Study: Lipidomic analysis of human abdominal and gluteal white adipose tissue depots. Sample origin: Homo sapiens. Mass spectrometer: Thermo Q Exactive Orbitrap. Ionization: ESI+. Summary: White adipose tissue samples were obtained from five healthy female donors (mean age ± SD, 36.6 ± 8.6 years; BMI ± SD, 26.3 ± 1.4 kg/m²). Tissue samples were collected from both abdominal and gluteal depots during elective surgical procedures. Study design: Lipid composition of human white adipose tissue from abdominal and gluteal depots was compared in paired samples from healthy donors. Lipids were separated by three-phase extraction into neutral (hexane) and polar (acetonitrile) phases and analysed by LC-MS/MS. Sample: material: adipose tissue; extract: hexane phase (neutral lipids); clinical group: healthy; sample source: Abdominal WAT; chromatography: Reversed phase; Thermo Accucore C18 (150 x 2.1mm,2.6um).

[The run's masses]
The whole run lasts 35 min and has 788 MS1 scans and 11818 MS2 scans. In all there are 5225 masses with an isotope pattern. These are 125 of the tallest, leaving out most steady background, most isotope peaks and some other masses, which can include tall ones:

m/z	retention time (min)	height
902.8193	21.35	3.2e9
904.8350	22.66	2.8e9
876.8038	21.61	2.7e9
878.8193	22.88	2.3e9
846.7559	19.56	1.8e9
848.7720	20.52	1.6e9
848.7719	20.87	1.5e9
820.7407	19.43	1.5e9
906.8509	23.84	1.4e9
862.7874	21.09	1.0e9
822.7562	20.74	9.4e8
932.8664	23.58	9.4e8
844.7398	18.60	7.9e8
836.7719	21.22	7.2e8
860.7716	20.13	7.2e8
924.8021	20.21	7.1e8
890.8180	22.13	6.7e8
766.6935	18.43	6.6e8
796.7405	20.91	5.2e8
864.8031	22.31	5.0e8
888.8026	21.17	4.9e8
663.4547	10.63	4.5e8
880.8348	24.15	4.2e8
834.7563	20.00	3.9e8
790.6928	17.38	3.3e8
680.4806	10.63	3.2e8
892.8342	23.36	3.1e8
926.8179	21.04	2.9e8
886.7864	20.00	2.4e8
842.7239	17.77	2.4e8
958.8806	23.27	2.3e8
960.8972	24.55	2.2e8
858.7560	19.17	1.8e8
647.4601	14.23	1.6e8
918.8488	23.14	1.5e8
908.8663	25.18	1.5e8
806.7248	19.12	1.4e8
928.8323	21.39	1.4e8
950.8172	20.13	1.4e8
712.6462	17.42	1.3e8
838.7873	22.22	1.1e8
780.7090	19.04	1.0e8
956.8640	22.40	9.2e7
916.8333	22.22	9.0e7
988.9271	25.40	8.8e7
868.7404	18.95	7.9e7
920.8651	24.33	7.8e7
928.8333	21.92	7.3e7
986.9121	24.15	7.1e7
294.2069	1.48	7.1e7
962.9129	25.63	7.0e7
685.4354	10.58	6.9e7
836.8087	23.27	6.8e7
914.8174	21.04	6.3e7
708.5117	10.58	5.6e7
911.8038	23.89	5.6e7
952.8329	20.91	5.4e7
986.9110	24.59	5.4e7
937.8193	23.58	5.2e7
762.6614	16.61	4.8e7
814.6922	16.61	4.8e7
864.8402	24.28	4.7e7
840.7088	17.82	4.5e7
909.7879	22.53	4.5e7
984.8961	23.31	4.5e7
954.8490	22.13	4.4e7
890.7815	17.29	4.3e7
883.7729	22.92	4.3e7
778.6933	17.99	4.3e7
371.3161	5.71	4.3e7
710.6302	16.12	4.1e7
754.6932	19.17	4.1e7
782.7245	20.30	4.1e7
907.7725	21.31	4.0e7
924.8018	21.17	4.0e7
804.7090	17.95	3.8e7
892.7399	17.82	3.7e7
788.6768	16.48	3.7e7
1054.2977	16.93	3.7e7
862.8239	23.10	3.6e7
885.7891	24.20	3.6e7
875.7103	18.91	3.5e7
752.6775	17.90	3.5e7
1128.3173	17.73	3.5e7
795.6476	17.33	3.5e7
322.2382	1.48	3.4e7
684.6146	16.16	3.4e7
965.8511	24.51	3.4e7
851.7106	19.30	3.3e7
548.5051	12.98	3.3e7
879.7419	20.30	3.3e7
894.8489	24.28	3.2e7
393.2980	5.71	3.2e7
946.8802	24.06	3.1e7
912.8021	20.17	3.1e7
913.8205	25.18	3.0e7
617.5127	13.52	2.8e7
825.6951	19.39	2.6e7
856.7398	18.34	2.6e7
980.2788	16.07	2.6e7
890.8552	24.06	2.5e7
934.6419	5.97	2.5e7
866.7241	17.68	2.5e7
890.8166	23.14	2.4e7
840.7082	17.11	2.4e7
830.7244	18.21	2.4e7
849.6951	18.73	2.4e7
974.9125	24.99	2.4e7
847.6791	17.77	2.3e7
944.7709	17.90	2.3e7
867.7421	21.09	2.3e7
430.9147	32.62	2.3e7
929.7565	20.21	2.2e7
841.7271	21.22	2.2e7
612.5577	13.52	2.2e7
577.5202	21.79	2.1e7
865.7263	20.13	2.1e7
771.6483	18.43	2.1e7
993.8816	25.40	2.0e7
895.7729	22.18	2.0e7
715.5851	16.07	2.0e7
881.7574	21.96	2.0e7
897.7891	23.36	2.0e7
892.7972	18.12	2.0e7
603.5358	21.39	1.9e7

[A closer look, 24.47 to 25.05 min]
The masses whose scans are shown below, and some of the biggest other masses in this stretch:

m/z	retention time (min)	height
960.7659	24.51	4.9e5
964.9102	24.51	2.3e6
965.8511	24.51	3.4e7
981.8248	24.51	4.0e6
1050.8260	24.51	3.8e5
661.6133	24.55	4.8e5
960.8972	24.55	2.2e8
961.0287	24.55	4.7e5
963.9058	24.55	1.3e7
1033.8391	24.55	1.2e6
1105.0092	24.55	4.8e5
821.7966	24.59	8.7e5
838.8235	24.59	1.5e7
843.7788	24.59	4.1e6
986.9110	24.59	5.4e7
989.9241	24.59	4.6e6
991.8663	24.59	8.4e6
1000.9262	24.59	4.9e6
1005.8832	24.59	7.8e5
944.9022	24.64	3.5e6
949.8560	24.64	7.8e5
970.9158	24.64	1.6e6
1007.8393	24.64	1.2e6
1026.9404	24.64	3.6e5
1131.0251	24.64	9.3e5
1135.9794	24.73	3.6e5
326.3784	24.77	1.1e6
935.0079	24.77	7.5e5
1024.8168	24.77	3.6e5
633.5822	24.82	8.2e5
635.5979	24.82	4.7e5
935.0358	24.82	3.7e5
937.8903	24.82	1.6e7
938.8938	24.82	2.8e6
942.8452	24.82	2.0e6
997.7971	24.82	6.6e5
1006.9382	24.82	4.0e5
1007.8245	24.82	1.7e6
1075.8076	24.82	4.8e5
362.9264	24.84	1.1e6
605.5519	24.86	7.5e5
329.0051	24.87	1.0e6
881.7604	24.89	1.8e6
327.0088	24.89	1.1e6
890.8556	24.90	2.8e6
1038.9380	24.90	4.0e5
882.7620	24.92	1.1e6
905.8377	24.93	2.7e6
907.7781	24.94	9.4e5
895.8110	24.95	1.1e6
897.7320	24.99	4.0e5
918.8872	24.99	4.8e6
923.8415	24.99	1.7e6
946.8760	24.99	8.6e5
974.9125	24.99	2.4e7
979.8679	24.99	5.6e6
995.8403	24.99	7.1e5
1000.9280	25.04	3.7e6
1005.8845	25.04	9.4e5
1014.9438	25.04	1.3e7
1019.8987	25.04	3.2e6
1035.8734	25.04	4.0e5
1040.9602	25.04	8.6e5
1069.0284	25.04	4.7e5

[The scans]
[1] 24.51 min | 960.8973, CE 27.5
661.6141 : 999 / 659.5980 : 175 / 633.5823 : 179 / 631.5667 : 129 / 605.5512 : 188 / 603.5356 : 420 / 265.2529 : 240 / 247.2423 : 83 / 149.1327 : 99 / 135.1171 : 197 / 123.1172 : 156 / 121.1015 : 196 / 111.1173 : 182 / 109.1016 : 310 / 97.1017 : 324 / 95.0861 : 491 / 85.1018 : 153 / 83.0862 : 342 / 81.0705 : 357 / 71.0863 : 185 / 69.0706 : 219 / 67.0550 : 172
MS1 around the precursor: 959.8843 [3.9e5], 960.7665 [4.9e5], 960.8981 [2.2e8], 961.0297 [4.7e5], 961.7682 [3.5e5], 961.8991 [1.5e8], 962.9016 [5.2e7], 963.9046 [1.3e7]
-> [M+NH4]+ of TG 58:2, C61H114O6 (rule-based lipid annotation).
Annotated peaks: 67.0550 C5H7+; 69.0706 C5H9+; 71.0863 C5H11+; 81.0705 C6H9+; 83.0862 C6H11+; 85.1018 C6H13+; 95.0861 C7H11+; 97.1017 C7H13+; 109.1016 C8H13+; 111.1173 C8H15+; 247.2423 C18H31+; 265.2529 C18H33O+; 603.5356 C39H71O4+; 605.5512 C39H73O4+; 631.5667 C41H75O4+; 633.5823 C41H77O4+; 661.6141 C43H81O4+

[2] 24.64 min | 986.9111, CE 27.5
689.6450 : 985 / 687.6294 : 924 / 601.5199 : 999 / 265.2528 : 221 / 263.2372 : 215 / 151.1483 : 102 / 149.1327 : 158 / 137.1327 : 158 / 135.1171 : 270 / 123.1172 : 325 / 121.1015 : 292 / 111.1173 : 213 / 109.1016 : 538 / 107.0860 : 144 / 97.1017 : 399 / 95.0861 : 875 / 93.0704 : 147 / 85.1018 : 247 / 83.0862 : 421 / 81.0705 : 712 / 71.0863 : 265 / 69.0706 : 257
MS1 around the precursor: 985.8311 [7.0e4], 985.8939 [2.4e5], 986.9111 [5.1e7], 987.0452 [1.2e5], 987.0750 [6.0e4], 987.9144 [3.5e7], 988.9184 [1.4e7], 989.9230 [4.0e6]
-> triacylglycerol; TG 60:3; C63H116O6; [M+NH4]+.
Annotated peaks: 69.0706 C5H9+; 71.0863 C5H11+; 81.0705 C6H9+; 83.0862 C6H11+; 85.1018 C6H13+; 93.0704 C7H9+; 95.0861 C7H11+; 97.1017 C7H13+; 107.0860 C8H11+; 109.1016 C8H13+; 111.1173 C8H15+; 137.1327 C10H17+; 151.1483 C11H19+; 263.2372 C18H31O+; 601.5199 C39H69O4+; 687.6294 C45H83O4+; 689.6450 C45H85O4+

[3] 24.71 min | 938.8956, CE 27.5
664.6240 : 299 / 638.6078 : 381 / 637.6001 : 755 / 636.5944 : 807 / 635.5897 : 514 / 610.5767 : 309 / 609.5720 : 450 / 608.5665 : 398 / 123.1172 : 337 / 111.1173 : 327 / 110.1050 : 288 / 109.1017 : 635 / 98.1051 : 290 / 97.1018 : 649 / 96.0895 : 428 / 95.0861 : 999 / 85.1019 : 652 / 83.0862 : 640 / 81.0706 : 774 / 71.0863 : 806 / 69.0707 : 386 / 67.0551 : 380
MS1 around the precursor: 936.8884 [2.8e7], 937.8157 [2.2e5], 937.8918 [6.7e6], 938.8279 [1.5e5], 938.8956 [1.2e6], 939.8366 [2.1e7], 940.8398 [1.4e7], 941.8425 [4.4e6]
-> Small ions: 111.1173 C8H15+, 109.1017 C8H13+, 97.1018 C7H13+, 95.0861 C7H11+, 85.1019 C6H13+, 83.0862 C6H11+, 81.0706 C6H9+, 71.0863 C5H11+, 69.0707 C5H9+, 67.0551 C5H7+. No confident formula. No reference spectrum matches.

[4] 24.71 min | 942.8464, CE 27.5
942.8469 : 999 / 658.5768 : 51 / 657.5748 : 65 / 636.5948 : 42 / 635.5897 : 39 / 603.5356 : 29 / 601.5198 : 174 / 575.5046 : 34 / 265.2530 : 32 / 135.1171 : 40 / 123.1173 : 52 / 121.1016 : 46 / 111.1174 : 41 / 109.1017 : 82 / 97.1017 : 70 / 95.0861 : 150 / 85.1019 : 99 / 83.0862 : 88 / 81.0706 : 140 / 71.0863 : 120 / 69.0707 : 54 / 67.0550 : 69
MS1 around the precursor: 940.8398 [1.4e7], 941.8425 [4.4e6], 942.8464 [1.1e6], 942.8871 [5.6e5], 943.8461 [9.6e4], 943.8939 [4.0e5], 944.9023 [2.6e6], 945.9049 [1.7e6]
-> The ion is C58H113NNaO6+. Another ion of the same compound would help confirm this. Confidence 0.90.
Annotated peaks: 67.0550 C5H7+; 69.0707 C5H9+; 71.0863 C5H11+; 81.0706 C6H9+; 83.0862 C6H11+; 85.1019 C6H13+; 95.0861 C7H11+; 97.1017 C7H13+; 109.1017 C8H13+; 111.1174 C8H15+; 265.2530 C18H33O+; 601.5198 C37H70NaO4+; 658.5768 C40H77NNaO4+; 942.8469 C58H113NNaO6+ (precursor)

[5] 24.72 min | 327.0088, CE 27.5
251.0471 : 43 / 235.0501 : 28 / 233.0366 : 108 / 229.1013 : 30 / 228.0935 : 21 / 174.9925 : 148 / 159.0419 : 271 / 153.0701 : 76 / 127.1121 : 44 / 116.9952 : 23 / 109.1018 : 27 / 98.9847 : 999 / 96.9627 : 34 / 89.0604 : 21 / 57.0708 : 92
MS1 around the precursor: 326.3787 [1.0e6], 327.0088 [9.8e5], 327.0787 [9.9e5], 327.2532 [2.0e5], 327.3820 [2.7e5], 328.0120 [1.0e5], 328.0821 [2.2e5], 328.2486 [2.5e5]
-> Ion formula probably C9H19Cl3O4P+. The spectrum may be mixed.

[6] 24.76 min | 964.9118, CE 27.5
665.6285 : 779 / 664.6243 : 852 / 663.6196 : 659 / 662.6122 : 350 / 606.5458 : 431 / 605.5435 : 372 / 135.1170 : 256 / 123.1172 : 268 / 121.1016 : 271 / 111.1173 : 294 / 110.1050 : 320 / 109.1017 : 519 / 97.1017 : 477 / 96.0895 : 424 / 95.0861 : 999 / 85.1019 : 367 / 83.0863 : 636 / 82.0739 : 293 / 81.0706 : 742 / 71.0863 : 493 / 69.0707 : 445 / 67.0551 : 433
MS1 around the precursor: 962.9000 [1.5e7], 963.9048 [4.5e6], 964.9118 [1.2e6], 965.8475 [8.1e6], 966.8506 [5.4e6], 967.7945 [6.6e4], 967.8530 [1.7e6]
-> Small ions: 111.1173 C8H15+, 109.1017 C8H13+, 97.1017 C7H13+, 95.0861 C7H11+, 85.1019 C6H13+, 83.0863 C6H11+, 81.0706 C6H9+, 71.0863 C5H11+, 69.0707 C5H9+, 67.0551 C5H7+. No confident formula. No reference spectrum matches.

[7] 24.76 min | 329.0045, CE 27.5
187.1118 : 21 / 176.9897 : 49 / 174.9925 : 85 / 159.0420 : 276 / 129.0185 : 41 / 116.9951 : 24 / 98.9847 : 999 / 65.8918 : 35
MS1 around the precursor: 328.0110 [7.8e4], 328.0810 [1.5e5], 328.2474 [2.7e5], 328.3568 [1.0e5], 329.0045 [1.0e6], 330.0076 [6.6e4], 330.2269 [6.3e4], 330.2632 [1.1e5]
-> Ion formula probably C9H19Cl3O4P+. The selected precursor is its M+2 isotope peak.

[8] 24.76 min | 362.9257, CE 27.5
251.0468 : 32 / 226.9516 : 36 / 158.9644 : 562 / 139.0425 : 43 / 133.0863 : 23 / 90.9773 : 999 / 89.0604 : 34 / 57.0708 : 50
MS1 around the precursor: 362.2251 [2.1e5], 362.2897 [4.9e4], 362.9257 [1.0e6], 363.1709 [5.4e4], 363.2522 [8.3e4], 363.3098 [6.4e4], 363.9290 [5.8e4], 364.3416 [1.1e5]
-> Likely salt cluster ion. Confidence 0.94.

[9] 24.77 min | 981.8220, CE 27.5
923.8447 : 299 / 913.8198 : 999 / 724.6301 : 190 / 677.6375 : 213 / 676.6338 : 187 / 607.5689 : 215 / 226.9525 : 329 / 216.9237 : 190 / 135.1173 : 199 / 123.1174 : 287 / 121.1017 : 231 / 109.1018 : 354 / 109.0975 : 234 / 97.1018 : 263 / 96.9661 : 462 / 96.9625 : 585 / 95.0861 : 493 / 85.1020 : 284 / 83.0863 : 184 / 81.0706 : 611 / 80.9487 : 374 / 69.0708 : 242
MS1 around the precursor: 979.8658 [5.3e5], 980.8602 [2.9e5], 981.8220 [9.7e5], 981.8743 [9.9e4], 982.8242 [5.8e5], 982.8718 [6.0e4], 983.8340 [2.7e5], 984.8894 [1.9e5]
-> This mass peaks at the same time as that of scan 1, and together they fit one molecule, C61H114O6, as [M+NH4]+ there and [M+K]+ here. So this ion is probably C61H114KO6+.

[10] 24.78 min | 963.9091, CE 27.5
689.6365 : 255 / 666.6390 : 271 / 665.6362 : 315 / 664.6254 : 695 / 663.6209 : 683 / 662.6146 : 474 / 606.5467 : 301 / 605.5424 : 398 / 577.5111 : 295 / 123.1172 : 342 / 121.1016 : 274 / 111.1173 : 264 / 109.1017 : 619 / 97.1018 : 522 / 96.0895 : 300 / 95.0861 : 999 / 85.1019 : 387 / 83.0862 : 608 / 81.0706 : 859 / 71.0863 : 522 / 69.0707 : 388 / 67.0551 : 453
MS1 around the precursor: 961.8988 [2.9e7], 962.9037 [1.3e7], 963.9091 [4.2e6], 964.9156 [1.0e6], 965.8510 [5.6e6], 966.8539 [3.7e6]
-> Small ions: 111.1173 C8H15+, 109.1017 C8H13+, 97.1018 C7H13+, 95.0861 C7H11+, 85.1019 C6H13+, 83.0862 C6H11+, 81.0706 C6H9+, 71.0863 C5H11+, 69.0707 C5H9+, 67.0551 C5H7+. No confident formula. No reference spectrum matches. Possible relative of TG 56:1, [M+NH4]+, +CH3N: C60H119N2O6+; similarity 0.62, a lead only.

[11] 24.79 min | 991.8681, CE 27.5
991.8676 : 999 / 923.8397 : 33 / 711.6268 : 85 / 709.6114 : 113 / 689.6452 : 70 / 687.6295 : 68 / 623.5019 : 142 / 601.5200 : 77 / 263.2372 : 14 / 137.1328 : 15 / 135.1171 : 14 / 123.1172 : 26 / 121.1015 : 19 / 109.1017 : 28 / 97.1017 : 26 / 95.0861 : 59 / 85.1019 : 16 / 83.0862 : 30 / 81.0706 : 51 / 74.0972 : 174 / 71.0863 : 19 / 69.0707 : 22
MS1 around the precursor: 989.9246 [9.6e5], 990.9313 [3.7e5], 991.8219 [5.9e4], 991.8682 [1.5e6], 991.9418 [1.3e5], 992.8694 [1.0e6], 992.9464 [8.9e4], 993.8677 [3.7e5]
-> Comes out with scan 2, and together they fit one molecule, C63H116O6, as [M+NH4]+ there and [M+Na]+ here. That would make the ion C63H116NaO6+.
Annotated peaks: 69.0707 C5H9+; 71.0863 C5H11+; 81.0706 C6H9+; 83.0862 C6H11+; 85.1019 C6H13+; 95.0861 C7H11+; 97.1017 C7H13+; 109.1017 C8H13+; 137.1328 C10H17+; 623.5019 C39H68NaO4+; 709.6114 C45H82NaO4+; 991.8676 C63H116NaO6+ (precursor)

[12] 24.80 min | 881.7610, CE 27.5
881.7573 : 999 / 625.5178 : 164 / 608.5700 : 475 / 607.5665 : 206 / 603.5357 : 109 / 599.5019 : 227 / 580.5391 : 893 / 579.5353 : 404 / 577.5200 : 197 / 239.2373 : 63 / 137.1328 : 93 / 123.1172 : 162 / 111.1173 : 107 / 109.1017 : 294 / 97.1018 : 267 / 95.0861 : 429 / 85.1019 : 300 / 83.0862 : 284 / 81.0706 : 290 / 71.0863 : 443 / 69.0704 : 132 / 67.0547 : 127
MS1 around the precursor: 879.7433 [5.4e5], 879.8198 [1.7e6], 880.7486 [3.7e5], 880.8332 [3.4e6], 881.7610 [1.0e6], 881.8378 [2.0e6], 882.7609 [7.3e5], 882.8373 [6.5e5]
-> The ion is C55H102NaO6+. Confidence 0.94. Likely class: Glycerolipids. A better scan would help confirm this. The spectrum may be mixed.
Annotated peaks: 67.0547 C5H7+; 69.0704 C5H9+; 71.0863 C5H11+; 81.0706 C6H9+; 83.0862 C6H11+; 85.1019 C6H13+; 95.0861 C7H11+; 97.1018 C7H13+; 109.1017 C8H13+; 111.1173 C8H15+; 137.1328 C10H17+; 239.2373 C16H31O+; 599.5019 C37H68NaO4+; 607.5665 C37H76NaO4+; 625.5178 C39H70NaO4+; 881.7573 C55H102NaO6+ (precursor)

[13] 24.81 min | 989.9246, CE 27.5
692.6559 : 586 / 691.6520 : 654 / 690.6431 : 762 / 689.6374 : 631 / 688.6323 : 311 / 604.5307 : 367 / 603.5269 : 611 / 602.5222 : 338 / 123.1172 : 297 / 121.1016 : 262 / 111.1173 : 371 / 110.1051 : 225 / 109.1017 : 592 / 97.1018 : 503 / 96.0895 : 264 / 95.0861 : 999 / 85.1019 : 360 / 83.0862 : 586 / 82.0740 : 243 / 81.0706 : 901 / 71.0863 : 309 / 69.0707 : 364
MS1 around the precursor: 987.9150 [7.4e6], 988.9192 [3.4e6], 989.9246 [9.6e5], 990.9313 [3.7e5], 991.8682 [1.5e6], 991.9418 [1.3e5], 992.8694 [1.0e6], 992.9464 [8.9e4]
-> Ion formula probably C62H121N2O6+. Another ion of the same compound would help confirm this. Confidence 0.88.
Annotated peaks: 69.0707 C5H9+; 71.0863 C5H11+; 81.0706 C6H9+; 83.0862 C6H11+; 85.1019 C6H13+; 95.0861 C7H11+; 97.1018 C7H13+; 109.1017 C8H13+; 111.1173 C8H15+; 603.5269 C38H69NO4+•; 604.5307 C38H70NO4+; 689.6374 C44H83NO4+•; 690.6431 C44H84NO4+; 692.6559 C44H86NO4+

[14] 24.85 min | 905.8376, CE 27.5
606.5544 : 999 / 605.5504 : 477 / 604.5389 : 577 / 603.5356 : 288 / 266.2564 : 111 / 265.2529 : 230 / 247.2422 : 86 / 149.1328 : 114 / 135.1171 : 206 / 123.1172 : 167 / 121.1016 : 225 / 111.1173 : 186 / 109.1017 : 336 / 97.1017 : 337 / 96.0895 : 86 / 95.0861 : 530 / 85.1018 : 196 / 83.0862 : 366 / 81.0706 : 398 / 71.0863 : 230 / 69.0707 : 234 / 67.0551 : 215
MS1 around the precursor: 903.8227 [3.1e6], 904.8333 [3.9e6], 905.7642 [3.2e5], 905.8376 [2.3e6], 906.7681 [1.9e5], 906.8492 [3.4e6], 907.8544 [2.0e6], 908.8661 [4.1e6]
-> Small ions: 111.1173 C8H15+, 109.1017 C8H13+, 97.1017 C7H13+, 95.0861 C7H11+, 85.1018 C6H13+, 83.0862 C6H11+, 81.0706 C6H9+, 71.0863 C5H11+, 69.0707 C5H9+, 67.0551 C5H7+. No confident formula. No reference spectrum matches.

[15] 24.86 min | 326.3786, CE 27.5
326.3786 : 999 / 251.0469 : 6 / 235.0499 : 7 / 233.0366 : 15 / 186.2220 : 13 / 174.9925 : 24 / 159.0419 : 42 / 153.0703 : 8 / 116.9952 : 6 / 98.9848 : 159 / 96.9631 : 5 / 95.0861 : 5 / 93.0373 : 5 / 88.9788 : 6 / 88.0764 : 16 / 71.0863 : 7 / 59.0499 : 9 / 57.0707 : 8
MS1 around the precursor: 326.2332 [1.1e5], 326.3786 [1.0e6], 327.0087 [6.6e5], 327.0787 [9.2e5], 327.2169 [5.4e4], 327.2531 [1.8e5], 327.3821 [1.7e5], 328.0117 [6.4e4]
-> Ion formula probably C22H48N+.

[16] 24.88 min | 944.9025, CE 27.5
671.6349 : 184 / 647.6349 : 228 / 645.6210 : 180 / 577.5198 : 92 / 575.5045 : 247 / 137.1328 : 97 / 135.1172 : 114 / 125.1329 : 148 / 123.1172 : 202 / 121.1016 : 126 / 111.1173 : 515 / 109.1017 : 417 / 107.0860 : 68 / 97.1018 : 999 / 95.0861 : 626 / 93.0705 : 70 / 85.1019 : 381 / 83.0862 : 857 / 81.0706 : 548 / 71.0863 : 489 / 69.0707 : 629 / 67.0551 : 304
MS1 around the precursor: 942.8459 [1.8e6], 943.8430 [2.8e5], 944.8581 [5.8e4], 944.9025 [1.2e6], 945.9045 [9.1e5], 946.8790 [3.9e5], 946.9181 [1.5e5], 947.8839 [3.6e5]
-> Ion formula probably C61H118NO5+.
Annotated peaks: 67.0551 C5H7+; 69.0707 C5H9+; 71.0863 C5H11+; 81.0706 C6H9+; 83.0862 C6H11+; 85.1019 C6H13+; 93.0705 C7H9+; 95.0861 C7H11+; 97.1018 C7H13+; 107.0860 C8H11+; 109.1017 C8H13+; 111.1173 C8H15+; 125.1329 C9H17+; 137.1328 C10H17+; 575.5045 C37H67O4+; 577.5198 C37H69O4+; 645.6210 C43H81O3+; 647.6349 C43H83O3+; 671.6349 C45H83O3+

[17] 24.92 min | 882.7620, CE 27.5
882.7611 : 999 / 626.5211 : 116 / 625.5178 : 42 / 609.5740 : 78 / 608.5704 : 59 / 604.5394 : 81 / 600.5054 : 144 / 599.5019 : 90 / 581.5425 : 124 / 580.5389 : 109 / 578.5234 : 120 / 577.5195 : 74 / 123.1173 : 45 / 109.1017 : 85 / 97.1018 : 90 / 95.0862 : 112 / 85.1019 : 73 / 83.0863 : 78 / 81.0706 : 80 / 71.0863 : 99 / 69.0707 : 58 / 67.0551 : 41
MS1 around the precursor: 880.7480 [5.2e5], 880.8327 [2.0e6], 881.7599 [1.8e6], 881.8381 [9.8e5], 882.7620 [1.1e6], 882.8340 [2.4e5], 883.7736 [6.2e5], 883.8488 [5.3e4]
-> The ion is C55H102NaO6+. The selected precursor is its M+1 isotope peak. Confidence 0.94.

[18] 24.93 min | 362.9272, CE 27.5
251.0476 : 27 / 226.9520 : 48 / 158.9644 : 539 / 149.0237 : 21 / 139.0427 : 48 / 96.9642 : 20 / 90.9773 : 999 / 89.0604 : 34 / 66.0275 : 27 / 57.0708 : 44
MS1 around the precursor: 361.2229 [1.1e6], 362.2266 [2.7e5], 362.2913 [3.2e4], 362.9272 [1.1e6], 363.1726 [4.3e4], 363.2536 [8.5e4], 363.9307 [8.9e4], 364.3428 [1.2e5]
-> Likely salt cluster ion. Confidence 0.94.

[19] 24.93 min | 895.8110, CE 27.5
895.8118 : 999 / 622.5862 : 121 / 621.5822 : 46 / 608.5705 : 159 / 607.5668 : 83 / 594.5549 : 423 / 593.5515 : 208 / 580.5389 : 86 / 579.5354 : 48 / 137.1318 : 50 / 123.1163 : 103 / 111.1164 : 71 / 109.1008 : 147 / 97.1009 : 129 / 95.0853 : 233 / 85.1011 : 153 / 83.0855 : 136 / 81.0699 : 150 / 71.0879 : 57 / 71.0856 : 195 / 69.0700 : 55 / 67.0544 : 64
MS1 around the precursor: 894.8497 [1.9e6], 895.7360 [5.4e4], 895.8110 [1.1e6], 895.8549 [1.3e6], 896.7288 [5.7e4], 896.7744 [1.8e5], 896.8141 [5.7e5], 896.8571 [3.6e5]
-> Ion formula probably C57H108NaO5+. Another ion of the same compound would help confirm this. Confidence 0.89. The spectrum may be mixed.
Annotated peaks: 67.0544 C5H7+; 69.0700 C5H9+; 71.0856 C5H11+; 81.0699 C6H9+; 83.0855 C6H11+; 85.1011 C6H13+; 95.0853 C7H11+; 97.1009 C7H13+; 109.1008 C8H13+; 111.1164 C8H15+; 621.5822 C38H78NaO4+; 895.8118 C57H108NaO5+ (precursor)

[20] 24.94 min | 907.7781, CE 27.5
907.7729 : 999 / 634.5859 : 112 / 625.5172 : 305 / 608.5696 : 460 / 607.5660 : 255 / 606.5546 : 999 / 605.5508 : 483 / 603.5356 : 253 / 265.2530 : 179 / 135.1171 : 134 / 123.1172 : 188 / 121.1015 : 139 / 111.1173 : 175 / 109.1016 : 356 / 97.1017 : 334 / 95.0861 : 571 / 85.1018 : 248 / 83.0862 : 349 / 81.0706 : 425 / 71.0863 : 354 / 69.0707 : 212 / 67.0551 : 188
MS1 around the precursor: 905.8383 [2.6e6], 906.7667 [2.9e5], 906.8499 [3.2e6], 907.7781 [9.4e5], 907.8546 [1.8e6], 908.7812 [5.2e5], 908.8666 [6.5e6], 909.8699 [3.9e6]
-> The ion is C57H104NaO6+. Confidence 0.93. Likely class: Glycerolipids. A better scan would help confirm this. The spectrum may be mixed.
Annotated peaks: 67.0551 C5H7+; 69.0707 C5H9+; 71.0863 C5H11+; 81.0706 C6H9+; 83.0862 C6H11+; 85.1018 C6H13+; 95.0861 C7H11+; 97.1017 C7H13+; 109.1016 C8H13+; 111.1173 C8H15+; 265.2530 C18H33O+; 605.5508 C37H74NaO4+; 607.5660 C37H76NaO4+; 907.7729 C57H104NaO6+ (precursor)

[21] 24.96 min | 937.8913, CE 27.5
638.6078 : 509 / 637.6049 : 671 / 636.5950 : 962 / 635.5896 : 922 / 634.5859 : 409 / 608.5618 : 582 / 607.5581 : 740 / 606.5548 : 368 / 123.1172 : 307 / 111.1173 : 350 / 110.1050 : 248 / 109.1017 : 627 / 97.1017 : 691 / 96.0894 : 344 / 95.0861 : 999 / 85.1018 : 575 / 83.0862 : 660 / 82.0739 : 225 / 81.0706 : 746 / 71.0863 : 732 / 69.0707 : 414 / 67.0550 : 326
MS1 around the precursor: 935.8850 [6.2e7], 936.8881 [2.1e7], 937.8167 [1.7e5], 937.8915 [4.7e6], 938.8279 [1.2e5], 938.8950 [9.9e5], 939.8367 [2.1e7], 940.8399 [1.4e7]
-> Small ions: 111.1173 C8H15+, 109.1017 C8H13+, 97.1017 C7H13+, 95.0861 C7H11+, 85.1018 C6H13+, 83.0862 C6H11+, 81.0706 C6H9+, 71.0863 C5H11+, 69.0707 C5H9+, 67.0550 C5H7+. No confident formula. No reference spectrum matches.

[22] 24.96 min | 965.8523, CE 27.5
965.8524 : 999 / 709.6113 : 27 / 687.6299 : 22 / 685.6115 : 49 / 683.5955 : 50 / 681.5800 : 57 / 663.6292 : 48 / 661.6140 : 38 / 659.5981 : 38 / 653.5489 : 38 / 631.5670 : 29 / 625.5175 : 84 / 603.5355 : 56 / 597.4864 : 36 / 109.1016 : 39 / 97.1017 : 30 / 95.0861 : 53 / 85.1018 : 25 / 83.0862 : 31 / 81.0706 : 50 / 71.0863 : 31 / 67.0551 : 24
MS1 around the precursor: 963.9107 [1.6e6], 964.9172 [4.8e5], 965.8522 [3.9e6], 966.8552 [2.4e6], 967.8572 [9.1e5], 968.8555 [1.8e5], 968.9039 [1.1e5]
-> This mass peaks at the same time as that of scan 1, and together they fit one molecule, C61H114O6, as [M+NH4]+ there and [M+Na]+ here. The ion is then C61H114NaO6+.
Annotated peaks: 67.0551 C5H7+; 71.0863 C5H11+; 81.0706 C6H9+; 83.0862 C6H11+; 85.1018 C6H13+; 95.0861 C7H11+; 97.1017 C7H13+; 109.1016 C8H13+; 597.4864 C37H66NaO4+; 625.5175 C39H70NaO4+; 653.5489 C41H74NaO4+; 663.6292 C41H84NaO4+; 685.6115 C43H82NaO4+; 965.8524 C61H114NaO6+ (precursor)

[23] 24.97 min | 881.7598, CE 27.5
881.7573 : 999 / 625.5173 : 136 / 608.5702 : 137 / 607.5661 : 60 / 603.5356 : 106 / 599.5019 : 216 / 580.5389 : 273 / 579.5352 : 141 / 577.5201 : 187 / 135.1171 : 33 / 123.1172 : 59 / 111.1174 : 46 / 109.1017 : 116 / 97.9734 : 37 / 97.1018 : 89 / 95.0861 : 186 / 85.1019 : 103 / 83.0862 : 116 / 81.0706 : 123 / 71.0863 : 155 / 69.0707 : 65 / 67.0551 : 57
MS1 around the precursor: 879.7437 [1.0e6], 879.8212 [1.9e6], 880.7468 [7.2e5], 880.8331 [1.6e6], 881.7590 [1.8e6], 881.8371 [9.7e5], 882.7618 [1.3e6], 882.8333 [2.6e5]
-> Ion formula probably C55H102NaO6+. Confidence 0.73.
Annotated peaks: 67.0551 C5H7+; 69.0707 C5H9+; 71.0863 C5H11+; 81.0706 C6H9+; 83.0862 C6H11+; 85.1019 C6H13+; 95.0861 C7H11+; 97.1018 C7H13+; 109.1017 C8H13+; 111.1174 C8H15+; 579.5352 C35H72NaO4+; 599.5019 C37H68NaO4+; 607.5661 C37H76NaO4+; 625.5173 C39H70NaO4+; 881.7573 C55H102NaO6+ (precursor)

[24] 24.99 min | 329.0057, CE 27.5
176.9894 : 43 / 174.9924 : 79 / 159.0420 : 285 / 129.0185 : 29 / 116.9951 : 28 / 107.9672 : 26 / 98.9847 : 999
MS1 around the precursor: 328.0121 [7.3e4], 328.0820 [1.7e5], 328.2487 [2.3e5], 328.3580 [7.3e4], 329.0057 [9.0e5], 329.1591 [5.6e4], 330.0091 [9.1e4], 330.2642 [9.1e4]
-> Ion formula probably C9H19Cl3O4P+. Confidence 0.86. Likely class: Organic phosphoric acids and derivatives. The selected precursor is its M+2 isotope peak.

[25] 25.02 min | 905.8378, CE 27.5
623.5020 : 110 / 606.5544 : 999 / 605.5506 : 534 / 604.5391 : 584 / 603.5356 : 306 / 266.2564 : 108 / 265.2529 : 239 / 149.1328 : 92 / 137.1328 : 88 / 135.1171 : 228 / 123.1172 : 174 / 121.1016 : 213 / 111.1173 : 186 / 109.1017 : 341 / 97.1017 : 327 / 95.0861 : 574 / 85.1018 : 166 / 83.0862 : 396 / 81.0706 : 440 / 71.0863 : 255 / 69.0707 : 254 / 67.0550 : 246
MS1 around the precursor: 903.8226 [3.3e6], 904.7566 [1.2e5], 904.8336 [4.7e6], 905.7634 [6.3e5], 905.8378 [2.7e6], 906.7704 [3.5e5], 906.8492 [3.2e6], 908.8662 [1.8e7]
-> Small ions: 137.1328 C10H17+, 111.1173 C8H15+, 109.1017 C8H13+, 97.1017 C7H13+, 95.0861 C7H11+, 85.1018 C6H13+, 83.0862 C6H11+, 81.0706 C6H9+, 71.0863 C5H11+, 69.0707 C5H9+, 67.0550 C5H7+. No confident formula. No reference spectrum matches.

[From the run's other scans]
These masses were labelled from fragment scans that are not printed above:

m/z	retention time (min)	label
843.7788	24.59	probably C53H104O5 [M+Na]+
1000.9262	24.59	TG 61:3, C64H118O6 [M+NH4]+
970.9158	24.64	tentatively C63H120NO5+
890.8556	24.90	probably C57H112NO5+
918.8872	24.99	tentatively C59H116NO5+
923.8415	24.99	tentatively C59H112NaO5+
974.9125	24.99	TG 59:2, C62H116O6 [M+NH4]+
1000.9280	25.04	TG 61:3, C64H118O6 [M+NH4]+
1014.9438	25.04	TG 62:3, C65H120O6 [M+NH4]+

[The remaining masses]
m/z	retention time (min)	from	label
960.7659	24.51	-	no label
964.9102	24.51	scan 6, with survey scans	probably an isotope peak of 960.8972
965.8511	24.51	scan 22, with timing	probably [M+Na]+ of the molecule that gives 960.8972 (TG 58:2)
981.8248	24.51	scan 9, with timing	probably [M+K]+ of the molecule that gives 960.8972 (TG 58:2)
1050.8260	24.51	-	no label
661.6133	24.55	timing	probably an in-source fragment of the molecule that gives 960.8972 (TG 58:2)
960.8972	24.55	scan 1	TG 58:2, C61H114O6 [M+NH4]+
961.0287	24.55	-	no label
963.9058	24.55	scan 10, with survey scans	probably an isotope peak of 960.8972
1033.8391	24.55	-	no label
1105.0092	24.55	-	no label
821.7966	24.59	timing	probably [M+H]+ of the molecule that gives 843.7788 (C53H104O5)
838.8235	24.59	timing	probably [M+NH4]+ of the molecule that gives 843.7788 (C53H104O5)
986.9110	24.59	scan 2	TG 60:3, C63H116O6 [M+NH4]+
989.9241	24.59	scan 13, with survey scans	probably an isotope peak of 986.9110, and not the ion that its scan alone suggests
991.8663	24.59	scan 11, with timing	probably [M+Na]+ of the molecule that gives 986.9110 (TG 60:3)
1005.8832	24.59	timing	probably [M+Na]+ of the molecule that gives 1000.9262 (TG 61:3)
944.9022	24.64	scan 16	tentatively C61H118NO5+
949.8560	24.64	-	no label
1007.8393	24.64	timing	probably [M+K]+ of the molecule that gives 986.9110 (TG 60:3)
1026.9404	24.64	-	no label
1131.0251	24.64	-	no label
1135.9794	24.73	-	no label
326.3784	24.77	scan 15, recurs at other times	tentatively C22H48N+ (perhaps background, or a peak's tail)
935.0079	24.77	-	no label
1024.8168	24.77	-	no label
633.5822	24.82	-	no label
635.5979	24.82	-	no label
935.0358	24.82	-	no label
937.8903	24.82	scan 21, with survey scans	probably an isotope peak of 934.8820
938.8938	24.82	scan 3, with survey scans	probably an isotope peak of 934.8820
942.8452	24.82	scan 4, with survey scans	probably an isotope peak of 939.8356, and not the ion that its scan alone suggests
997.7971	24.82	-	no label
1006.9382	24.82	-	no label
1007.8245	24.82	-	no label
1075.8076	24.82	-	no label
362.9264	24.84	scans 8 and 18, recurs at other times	probably a salt cluster ion (perhaps background, or a peak's tail)
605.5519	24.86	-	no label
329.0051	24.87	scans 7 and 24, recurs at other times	perhaps an isotope peak of C9H19Cl3O4P+ (perhaps background, or a peak's tail)
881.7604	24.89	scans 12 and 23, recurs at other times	probably C55H102NaO6+ (the spectrum may be mixed) (perhaps background, or a peak's tail)
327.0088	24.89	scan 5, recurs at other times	tentatively C9H19Cl3O4P+ (the spectrum may be mixed) (perhaps background, or a peak's tail)
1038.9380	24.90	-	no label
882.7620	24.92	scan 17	perhaps an isotope peak of C55H102NaO6+
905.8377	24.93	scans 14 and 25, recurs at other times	no label (perhaps background, or a peak's tail)
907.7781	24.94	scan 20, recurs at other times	probably C57H104NaO6+ (the spectrum may be mixed) (perhaps background, or a peak's tail)
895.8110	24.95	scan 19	tentatively C57H108NaO5+ (the spectrum may be mixed)
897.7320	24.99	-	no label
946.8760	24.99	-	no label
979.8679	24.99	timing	probably [M+Na]+ of the molecule that gives 974.9125 (TG 59:2)
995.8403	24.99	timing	probably [M+K]+ of the molecule that gives 974.9125 (TG 59:2)
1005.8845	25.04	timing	probably [M+Na]+ of the molecule that gives 1000.9280 (TG 61:3)
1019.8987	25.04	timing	probably [M+Na]+ of the molecule that gives 1014.9438 (TG 62:3)
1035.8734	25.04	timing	probably [M+K]+ of the molecule that gives 1014.9438 (TG 62:3)
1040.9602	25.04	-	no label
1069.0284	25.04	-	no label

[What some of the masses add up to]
- At 24.55 min, 4 masses probably come from one molecule, TG 58:2 (C61H114O6): 960.8972 [M+NH4]+, 965.8511 [M+Na]+, 981.8248 [M+K]+ and 661.6133 fragment.
- At 24.59 min, 3 masses probably come from one molecule, TG 60:3 (C63H116O6): 986.9110 [M+NH4]+, 991.8663 [M+Na]+ and 1007.8393 [M+K]+.
- At 24.59 min, 2 masses probably come from one molecule, TG 61:3 (C64H118O6): 1000.9262 [M+NH4]+ and 1005.8832 [M+Na]+.
- At 24.59 min, 3 masses probably come from one molecule, C53H104O5: 843.7788 [M+Na]+, 821.7966 [M+H]+ and 838.8235 [M+NH4]+.
- At 24.99 min, 3 masses probably come from one molecule, TG 59:2 (C62H116O6): 974.9125 [M+NH4]+, 979.8679 [M+Na]+ and 995.8403 [M+K]+.
- At 25.04 min, 3 masses probably come from one molecule, TG 62:3 (C65H120O6): 1014.9438 [M+NH4]+, 1019.8987 [M+Na]+ and 1035.8734 [M+K]+.
- At 25.04 min, 2 masses probably come from one molecule, TG 61:3 (C64H118O6): 1000.9280 [M+NH4]+ and 1005.8845 [M+Na]+.